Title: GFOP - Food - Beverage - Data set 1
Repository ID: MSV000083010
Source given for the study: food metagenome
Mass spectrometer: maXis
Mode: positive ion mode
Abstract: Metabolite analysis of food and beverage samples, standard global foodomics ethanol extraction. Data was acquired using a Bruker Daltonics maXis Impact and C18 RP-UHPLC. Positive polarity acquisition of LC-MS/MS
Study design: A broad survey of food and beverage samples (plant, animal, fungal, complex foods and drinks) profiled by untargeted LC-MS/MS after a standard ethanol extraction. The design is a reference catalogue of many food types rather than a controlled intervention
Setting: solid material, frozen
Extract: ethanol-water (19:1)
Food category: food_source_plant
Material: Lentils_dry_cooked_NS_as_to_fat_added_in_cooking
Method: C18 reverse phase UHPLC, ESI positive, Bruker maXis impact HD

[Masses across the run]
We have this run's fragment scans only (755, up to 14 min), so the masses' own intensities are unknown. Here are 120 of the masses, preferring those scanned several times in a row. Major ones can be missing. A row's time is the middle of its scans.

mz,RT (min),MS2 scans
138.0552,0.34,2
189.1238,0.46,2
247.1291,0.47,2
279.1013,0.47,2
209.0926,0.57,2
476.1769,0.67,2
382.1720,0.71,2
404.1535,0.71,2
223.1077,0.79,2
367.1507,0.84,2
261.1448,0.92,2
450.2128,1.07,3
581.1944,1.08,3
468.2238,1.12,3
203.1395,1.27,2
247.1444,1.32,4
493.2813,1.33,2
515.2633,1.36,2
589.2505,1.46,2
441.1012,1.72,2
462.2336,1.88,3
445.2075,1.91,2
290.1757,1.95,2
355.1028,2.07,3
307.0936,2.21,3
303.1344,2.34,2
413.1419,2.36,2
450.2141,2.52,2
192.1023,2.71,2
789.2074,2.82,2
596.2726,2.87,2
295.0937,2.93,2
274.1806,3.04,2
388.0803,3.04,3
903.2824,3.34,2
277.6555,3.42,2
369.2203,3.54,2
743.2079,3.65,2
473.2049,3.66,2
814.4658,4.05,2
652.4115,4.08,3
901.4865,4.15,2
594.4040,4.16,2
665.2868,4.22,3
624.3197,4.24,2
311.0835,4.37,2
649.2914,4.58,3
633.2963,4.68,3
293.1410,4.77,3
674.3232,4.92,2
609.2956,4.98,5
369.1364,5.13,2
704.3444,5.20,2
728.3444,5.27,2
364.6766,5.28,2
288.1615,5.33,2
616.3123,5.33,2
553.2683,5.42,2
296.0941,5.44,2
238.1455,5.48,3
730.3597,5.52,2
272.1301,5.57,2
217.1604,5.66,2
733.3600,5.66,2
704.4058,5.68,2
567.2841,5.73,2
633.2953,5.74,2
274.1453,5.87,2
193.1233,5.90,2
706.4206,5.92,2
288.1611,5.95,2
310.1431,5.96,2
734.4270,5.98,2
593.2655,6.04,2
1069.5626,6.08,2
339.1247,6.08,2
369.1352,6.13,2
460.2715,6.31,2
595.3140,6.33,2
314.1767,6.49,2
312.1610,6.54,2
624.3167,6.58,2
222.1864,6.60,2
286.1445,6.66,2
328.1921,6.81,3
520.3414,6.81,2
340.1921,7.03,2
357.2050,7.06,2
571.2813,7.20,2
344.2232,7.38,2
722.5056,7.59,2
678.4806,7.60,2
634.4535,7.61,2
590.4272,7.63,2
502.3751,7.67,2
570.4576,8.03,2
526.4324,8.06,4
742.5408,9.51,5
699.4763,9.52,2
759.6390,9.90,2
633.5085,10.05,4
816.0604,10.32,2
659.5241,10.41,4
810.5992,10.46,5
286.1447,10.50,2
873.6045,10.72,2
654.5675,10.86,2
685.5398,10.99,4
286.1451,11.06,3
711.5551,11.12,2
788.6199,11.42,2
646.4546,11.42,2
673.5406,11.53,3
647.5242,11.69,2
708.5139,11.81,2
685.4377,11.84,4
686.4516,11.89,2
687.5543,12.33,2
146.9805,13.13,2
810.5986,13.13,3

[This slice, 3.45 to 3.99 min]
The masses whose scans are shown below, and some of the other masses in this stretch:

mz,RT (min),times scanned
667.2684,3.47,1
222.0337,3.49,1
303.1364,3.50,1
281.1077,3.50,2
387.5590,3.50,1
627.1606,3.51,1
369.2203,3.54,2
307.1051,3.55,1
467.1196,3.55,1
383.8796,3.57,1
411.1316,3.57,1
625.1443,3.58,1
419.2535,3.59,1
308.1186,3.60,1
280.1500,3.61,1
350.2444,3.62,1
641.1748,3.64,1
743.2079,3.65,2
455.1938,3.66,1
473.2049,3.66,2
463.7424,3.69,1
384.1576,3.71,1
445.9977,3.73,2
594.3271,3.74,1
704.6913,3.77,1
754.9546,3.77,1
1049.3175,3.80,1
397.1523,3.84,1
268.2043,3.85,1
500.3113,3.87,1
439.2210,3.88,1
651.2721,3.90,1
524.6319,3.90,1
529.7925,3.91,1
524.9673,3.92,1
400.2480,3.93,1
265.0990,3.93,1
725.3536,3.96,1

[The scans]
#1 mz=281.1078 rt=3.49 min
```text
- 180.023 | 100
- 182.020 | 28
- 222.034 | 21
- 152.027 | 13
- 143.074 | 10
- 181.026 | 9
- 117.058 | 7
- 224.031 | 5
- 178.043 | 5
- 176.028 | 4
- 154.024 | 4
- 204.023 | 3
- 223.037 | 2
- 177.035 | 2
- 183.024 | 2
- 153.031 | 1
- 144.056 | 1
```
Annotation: The ion is C14H18ClN2O2+. Class: Carboxylic acids and derivatives.
Annotated peaks: 222.034 C11H9ClNO2+ loss of C3H9N | 180.023 C9H7ClNO+ | 178.043 C10H9ClN+ | 176.028 C10H7ClN+ | 152.027 C8H7ClN+

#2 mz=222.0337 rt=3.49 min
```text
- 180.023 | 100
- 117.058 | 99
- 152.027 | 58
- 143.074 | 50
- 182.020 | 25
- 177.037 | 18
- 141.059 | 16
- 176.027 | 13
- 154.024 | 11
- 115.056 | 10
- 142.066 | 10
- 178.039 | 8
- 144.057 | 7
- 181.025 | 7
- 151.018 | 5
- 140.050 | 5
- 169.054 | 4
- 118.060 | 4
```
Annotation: The ion is C11H9ClNO2+. Class: Indoles and derivatives.
Annotated peaks: 180.023 C9H7ClNO+ loss of C2H2O | 176.027 C10H7ClN+ loss of CH2O2 | 152.027 C8H7ClN+ loss of C3H2O2 | 142.066 C10H8N+ loss of CHClO2 | 140.050 C10H6N+ loss of CH3ClO2 | 115.056 C9H7+

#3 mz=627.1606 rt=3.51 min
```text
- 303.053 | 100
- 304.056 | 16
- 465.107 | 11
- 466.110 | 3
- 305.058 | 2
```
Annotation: The ion is C27H31O17+. Class: Flavonoids.
Ranked candidates: 0.18 Delphinidin 3,5-diglucoside, OCC1OC(Oc2cc3c(OC4OC(CO)C(O)C(O)C4O)cc(O)cc3[o+]c2-c2cc(O)c(O)c(O)c2)C(O)C(O)C1O as [M]+ | 0.08 q-Gal-glu, O=c1c(OC2OC(CO)C(O)C(O)C2O)c(-c2ccc(O)c(O)c2)oc2cc(OC3OC(CO)C(O)C(O)C3O)cc(O)c12 as [M+H]+ | 0.74 not listed
Annotated peaks: 465.107 C21H21O12+ | 303.053 C15H11O7+

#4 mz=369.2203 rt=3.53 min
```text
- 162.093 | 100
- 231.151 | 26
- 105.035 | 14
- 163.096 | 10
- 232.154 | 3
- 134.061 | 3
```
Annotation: Likely formula C22H28N2O3 ([M+H]+, ion C22H29N2O3+).
Annotated peaks: 231.151 C14H19N2O+ | 162.093 C10H12NO+ | 105.035 C7H5O+

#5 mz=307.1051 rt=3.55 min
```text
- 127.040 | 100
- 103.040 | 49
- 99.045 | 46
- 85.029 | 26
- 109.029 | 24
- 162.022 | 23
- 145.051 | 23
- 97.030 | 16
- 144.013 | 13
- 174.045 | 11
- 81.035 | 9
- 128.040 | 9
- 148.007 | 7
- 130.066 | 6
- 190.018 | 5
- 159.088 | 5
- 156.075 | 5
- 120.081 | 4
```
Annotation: The ion is C12H19O9+.
Annotated peaks: 145.051 C6H9O4+ | 127.040 C6H7O3+ | 109.029 C6H5O2+ | 103.040 C4H7O3+ | 99.045 C5H7O2+ | 97.030 C5H5O2+ | 85.029 C4H5O2+ | 81.035 C5H5O+

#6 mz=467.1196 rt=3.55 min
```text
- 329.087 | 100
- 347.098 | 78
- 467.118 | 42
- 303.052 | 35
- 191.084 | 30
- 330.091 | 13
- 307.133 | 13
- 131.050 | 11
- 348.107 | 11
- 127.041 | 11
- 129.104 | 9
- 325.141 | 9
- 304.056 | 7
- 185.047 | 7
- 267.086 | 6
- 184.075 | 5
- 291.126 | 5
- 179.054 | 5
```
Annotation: Likely formula C19H24O12 ([M+Na]+, ion C19H24NaO12+).
Annotated peaks: 467.118 C19H24NaO12+ precursor | 303.052 C13H12NaO7+ | 291.126 C16H19O5+ | 185.047 C8H9O5+ | 179.054 C6H11O6+ | 131.050 C9H7O+ | 127.041 C6H7O3+

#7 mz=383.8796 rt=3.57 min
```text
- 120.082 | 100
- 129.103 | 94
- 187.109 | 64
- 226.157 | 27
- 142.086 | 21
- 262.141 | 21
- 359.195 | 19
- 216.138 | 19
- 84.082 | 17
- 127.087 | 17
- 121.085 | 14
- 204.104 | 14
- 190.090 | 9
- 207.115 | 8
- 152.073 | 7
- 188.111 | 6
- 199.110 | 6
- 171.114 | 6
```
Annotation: Low-mass fragments fit 120.082 C8H10N+, 84.082 C5H10N+.

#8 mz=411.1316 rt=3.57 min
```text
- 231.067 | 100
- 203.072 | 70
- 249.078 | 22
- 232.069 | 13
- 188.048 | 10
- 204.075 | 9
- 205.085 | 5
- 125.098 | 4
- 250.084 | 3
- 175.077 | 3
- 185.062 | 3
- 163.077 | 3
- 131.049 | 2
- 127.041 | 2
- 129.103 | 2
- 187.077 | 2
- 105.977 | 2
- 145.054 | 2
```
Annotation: Level 3: related to the [M+H]+ ion of Tinnevellin glucoside, COc1cc(OC2OC(CO)C(O)C(O)C2O)cc2cc(C)c(C(C)=O)c(O)c12, with +O -CH2 (+1.9793 Da). Ion C19H23O10+, neutral C19H22O10. The link is tentative.
Annotated peaks: 249.078 C13H13O5+ | 231.067 C13H11O4+ | 205.085 C12H13O3+ | 203.072 C12H11O3+ | 187.077 C12H11O2+ | 175.077 C11H11O2+

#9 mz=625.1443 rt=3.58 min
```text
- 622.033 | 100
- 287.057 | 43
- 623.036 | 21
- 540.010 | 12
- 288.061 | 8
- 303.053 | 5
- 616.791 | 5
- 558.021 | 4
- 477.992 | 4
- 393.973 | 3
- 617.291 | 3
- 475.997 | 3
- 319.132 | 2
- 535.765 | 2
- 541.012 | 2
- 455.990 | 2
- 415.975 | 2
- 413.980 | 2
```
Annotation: Likely formula C27H28O17 ([M+H]+, ion C27H29O17+). Much of the strong signal is not assigned to this ion.

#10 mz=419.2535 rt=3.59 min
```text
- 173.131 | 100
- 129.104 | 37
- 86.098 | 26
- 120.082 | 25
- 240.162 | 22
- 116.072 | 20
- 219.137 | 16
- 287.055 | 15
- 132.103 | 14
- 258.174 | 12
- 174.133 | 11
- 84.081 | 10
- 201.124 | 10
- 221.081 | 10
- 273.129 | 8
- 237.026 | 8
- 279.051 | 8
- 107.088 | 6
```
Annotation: Likely formula C18H34N4O7 ([M+H]+, ion C18H35N4O7+). Class: Polypeptides. A better scan would help confirm this.
Annotated peaks: 240.162 C13H22NO3+ | 201.124 C9H17N2O3+ | 173.131 C8H17N2O2+ | 132.103 C6H14NO2+ | 129.104 C6H13N2O+ | 120.082 C8H10N+ | 116.072 C5H10NO2+ | 107.088 C8H11+ | 86.098 C5H12N+ | 84.081 C5H10N+

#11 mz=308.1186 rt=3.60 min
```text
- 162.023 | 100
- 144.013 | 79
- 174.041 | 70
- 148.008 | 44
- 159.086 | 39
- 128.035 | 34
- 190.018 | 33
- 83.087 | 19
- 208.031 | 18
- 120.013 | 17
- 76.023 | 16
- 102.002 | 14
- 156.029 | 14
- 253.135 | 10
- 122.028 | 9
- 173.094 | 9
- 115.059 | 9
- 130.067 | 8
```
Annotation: Ion formula probably C12H22NO6S+.
Annotated peaks: 190.018 C6H8NO4S+ | 174.041 C6H8NO5+ | 162.023 C5H8NO3S+ | 159.086 C8H15OS+ | 156.029 C6H6NO4+ | 148.008 C4H6NO3S+ | 144.013 C5H6NO2S+ | 130.067 C9H8N+ | 128.035 C5H6NO3+ | 122.028 C3H8NO2S+ | 120.013 C3H6NO2S+ | 115.059 C6H11S+ | 102.002 C3H4NOS+ | 83.087 C6H11+ | 76.023 C2H6NS+

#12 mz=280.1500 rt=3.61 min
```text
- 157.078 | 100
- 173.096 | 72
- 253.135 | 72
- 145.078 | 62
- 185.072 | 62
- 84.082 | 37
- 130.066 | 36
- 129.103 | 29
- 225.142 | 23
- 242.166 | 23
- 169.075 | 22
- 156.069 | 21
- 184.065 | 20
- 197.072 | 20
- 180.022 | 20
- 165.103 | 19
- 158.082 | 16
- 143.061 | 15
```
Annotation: Low-mass fragments fit 84.082 C5H10N+. Formula candidates: C14H22N3OS+ 0.11.

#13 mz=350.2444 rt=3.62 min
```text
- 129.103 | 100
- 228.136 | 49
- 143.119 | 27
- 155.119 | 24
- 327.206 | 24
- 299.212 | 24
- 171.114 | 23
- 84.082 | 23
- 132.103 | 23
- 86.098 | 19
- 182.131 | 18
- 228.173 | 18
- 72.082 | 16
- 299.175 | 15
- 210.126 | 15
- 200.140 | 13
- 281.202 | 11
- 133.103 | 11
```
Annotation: Low-mass fragments fit 86.098 C5H12N+, 84.082 C5H10N+, 72.082 C4H10N+. Formula candidates: C19H32N3O3+ 0.38.

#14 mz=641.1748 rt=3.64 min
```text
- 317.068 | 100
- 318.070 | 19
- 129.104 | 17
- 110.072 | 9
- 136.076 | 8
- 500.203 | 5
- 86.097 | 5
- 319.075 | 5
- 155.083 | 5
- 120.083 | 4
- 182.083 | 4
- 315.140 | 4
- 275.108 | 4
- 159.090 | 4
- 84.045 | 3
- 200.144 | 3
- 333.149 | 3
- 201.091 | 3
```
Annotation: Losses from the precursor: C12H20O10 to 317.068. Low-mass fragments fit 86.097 C5H12N+. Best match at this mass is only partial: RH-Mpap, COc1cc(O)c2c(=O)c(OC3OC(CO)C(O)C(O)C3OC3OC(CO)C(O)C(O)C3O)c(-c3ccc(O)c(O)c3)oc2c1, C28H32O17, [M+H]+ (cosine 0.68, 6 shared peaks).

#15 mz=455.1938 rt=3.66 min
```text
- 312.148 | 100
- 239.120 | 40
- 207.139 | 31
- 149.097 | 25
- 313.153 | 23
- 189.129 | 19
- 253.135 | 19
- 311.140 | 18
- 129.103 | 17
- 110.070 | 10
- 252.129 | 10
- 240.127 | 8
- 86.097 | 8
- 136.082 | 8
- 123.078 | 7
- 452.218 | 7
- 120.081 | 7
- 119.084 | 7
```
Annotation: Low-mass fragments fit 86.097 C5H12N+. Formula candidates: C23H27N4O6+ 0.16.

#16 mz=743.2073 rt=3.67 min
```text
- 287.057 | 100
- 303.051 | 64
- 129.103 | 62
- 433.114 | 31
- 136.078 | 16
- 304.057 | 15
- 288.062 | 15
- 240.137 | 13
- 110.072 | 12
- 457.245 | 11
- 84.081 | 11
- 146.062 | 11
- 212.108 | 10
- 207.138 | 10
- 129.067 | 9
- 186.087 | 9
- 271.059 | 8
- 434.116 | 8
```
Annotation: Low-mass fragments fit 84.081 C5H10N+.

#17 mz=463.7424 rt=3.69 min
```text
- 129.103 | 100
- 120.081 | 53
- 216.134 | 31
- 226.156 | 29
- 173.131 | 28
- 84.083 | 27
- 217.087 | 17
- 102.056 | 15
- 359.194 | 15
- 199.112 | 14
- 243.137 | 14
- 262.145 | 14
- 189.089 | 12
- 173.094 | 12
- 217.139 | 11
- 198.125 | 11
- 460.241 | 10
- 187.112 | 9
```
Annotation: Low-mass fragments fit 102.056 C4H8NO2+, 84.083 C5H10N+.

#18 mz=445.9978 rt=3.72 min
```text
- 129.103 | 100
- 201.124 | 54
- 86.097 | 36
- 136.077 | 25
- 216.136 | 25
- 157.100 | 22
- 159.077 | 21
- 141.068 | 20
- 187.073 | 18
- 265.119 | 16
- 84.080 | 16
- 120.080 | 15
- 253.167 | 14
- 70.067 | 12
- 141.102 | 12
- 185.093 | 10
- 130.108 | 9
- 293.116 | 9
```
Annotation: Low-mass fragments fit 86.097 C5H12N+, 84.080 C5H10N+, 70.067 C4H8N+.

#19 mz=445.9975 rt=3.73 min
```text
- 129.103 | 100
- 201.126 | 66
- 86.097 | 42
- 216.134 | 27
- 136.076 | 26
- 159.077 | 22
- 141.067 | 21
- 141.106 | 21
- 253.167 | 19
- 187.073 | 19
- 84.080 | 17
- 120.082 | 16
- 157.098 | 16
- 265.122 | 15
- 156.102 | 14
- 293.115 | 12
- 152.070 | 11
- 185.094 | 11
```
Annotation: Low-mass fragments fit 86.097 C5H12N+, 84.080 C5H10N+.

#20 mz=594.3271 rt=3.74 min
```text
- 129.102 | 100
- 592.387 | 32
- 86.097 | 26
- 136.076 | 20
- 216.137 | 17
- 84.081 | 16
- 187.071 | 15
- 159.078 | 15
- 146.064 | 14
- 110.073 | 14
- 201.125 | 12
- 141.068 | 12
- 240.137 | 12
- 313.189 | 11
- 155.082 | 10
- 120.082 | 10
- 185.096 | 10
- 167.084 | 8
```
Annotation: Low-mass fragments fit 86.097 C5H12N+, 84.081 C5H10N+.

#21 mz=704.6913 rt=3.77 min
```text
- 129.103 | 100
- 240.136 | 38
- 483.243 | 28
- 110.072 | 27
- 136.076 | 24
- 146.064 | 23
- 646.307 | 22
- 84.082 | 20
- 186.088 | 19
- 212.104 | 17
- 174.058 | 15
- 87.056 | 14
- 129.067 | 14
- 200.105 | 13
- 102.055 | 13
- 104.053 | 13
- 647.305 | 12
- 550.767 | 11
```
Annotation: Low-mass fragments fit 102.055 C4H8NO2+, 87.056 C3H7N2O+, 84.082 C5H10N+.

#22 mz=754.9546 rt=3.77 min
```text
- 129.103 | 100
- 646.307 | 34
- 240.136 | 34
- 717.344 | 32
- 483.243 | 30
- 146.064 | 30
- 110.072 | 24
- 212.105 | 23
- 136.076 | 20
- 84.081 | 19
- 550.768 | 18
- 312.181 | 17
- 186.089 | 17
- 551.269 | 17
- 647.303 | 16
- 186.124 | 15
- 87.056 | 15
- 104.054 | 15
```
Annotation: Low-mass fragments fit 87.056 C3H7N2O+, 84.081 C5H10N+.

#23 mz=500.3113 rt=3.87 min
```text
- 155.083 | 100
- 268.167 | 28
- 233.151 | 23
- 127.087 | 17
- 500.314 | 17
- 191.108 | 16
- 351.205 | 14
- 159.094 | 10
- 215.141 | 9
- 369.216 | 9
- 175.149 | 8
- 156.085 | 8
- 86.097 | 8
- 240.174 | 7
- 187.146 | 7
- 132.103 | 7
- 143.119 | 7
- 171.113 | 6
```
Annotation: Ion formula probably C23H42N5O7+.
Ranked candidates for C23H41N5O7 [M+H]+: 0.12 CCC(C)C(NC(=O)C(NC(=O)C(CC(C)C)NC(=O)CNC(=O)C1CCCN1)C(C)O)C(=O)O (in silico) | 0.88 not listed
Annotated peaks: 500.314 C23H42N5O7+ precursor | 268.167 C13H22N3O3+ | 233.151 C10H21N2O4+ | 215.141 C10H19N2O3+ | 191.108 C12H15O2+ | 187.146 C9H19N2O2+ | 175.149 C13H19+ | 171.113 C8H15N2O2+ | 159.094 C10H11N2+ | 155.083 C7H11N2O2+ | 143.119 C7H15N2O+ | 132.103 C6H14NO2+ | 127.087 C6H11N2O+ | 86.097 C5H12N+

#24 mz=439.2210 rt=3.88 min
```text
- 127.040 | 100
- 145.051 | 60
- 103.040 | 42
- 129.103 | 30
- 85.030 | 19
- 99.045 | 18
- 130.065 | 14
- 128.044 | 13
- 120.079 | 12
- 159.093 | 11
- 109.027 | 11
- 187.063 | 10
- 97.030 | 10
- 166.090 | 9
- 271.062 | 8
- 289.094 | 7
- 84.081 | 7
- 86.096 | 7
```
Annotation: Low-mass fragments fit 86.096 C5H12N+, 85.030 C4H5O2+, 84.081 C5H10N+.

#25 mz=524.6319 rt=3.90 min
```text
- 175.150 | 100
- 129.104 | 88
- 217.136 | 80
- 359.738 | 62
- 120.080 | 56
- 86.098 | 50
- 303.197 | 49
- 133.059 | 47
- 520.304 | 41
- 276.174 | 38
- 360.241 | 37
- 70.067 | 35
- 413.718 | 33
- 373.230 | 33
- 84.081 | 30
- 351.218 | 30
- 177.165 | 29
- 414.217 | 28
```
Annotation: Low-mass fragments fit 86.098 C5H12N+, 84.081 C5H10N+, 70.067 C4H8N+.

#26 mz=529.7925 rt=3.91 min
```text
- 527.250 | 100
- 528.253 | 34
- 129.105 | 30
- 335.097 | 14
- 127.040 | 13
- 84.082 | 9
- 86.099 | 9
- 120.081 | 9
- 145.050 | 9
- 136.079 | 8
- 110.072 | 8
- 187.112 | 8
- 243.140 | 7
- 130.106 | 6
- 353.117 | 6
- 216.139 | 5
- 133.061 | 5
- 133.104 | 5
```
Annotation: Low-mass fragments fit 129.105 C6H13N2O+, 84.082 C5H10N+.

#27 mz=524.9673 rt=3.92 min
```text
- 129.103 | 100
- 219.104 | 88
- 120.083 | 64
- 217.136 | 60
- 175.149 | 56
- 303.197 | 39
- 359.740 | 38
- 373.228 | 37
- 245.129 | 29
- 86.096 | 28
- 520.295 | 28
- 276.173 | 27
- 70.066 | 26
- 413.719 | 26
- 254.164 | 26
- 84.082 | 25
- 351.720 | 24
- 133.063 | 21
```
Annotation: Low-mass fragments fit 86.096 C5H12N+, 84.082 C5H10N+, 70.066 C4H8N+.

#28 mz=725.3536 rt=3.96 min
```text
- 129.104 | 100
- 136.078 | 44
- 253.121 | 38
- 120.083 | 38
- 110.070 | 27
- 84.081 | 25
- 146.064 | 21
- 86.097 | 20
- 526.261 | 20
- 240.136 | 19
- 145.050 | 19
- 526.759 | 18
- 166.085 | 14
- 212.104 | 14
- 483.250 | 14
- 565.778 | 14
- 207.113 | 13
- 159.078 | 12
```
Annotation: Low-mass fragments fit 86.097 C5H12N+, 84.081 C5H10N+.

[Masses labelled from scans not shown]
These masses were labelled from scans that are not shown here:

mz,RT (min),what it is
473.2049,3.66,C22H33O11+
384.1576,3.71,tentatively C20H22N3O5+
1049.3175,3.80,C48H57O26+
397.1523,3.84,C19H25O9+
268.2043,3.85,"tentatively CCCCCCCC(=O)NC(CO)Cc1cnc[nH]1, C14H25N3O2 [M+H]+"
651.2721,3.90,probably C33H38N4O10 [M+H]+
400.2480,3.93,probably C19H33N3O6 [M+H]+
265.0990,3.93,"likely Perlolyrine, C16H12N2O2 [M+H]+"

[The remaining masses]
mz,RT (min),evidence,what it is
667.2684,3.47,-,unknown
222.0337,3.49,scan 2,C11H9ClNO2+
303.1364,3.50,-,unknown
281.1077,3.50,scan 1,C14H18ClN2O2+
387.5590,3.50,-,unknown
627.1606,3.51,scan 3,C27H31O17+
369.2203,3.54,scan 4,probably C22H28N2O3 [M+H]+
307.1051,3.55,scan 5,C12H19O9+
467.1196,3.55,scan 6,probably C19H24O12 [M+Na]+
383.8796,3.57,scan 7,unknown
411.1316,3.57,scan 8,probably C19H22O10 [M+H]+
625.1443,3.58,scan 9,probably C27H28O17 [M+H]+ (the spectrum may be mixed)
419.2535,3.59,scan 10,probably C18H34N4O7 [M+H]+
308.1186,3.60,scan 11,tentatively C12H22NO6S+
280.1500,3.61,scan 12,unknown
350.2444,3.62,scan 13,unknown
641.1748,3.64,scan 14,unknown
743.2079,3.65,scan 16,unknown
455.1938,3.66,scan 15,unknown
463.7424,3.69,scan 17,unknown
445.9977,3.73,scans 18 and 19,unknown
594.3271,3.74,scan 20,unknown
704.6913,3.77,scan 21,unknown
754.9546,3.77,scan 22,unknown
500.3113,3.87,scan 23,tentatively C23H42N5O7+
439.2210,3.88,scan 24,unknown
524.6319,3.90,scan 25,unknown
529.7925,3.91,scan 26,unknown
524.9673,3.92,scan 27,unknown
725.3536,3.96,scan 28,unknown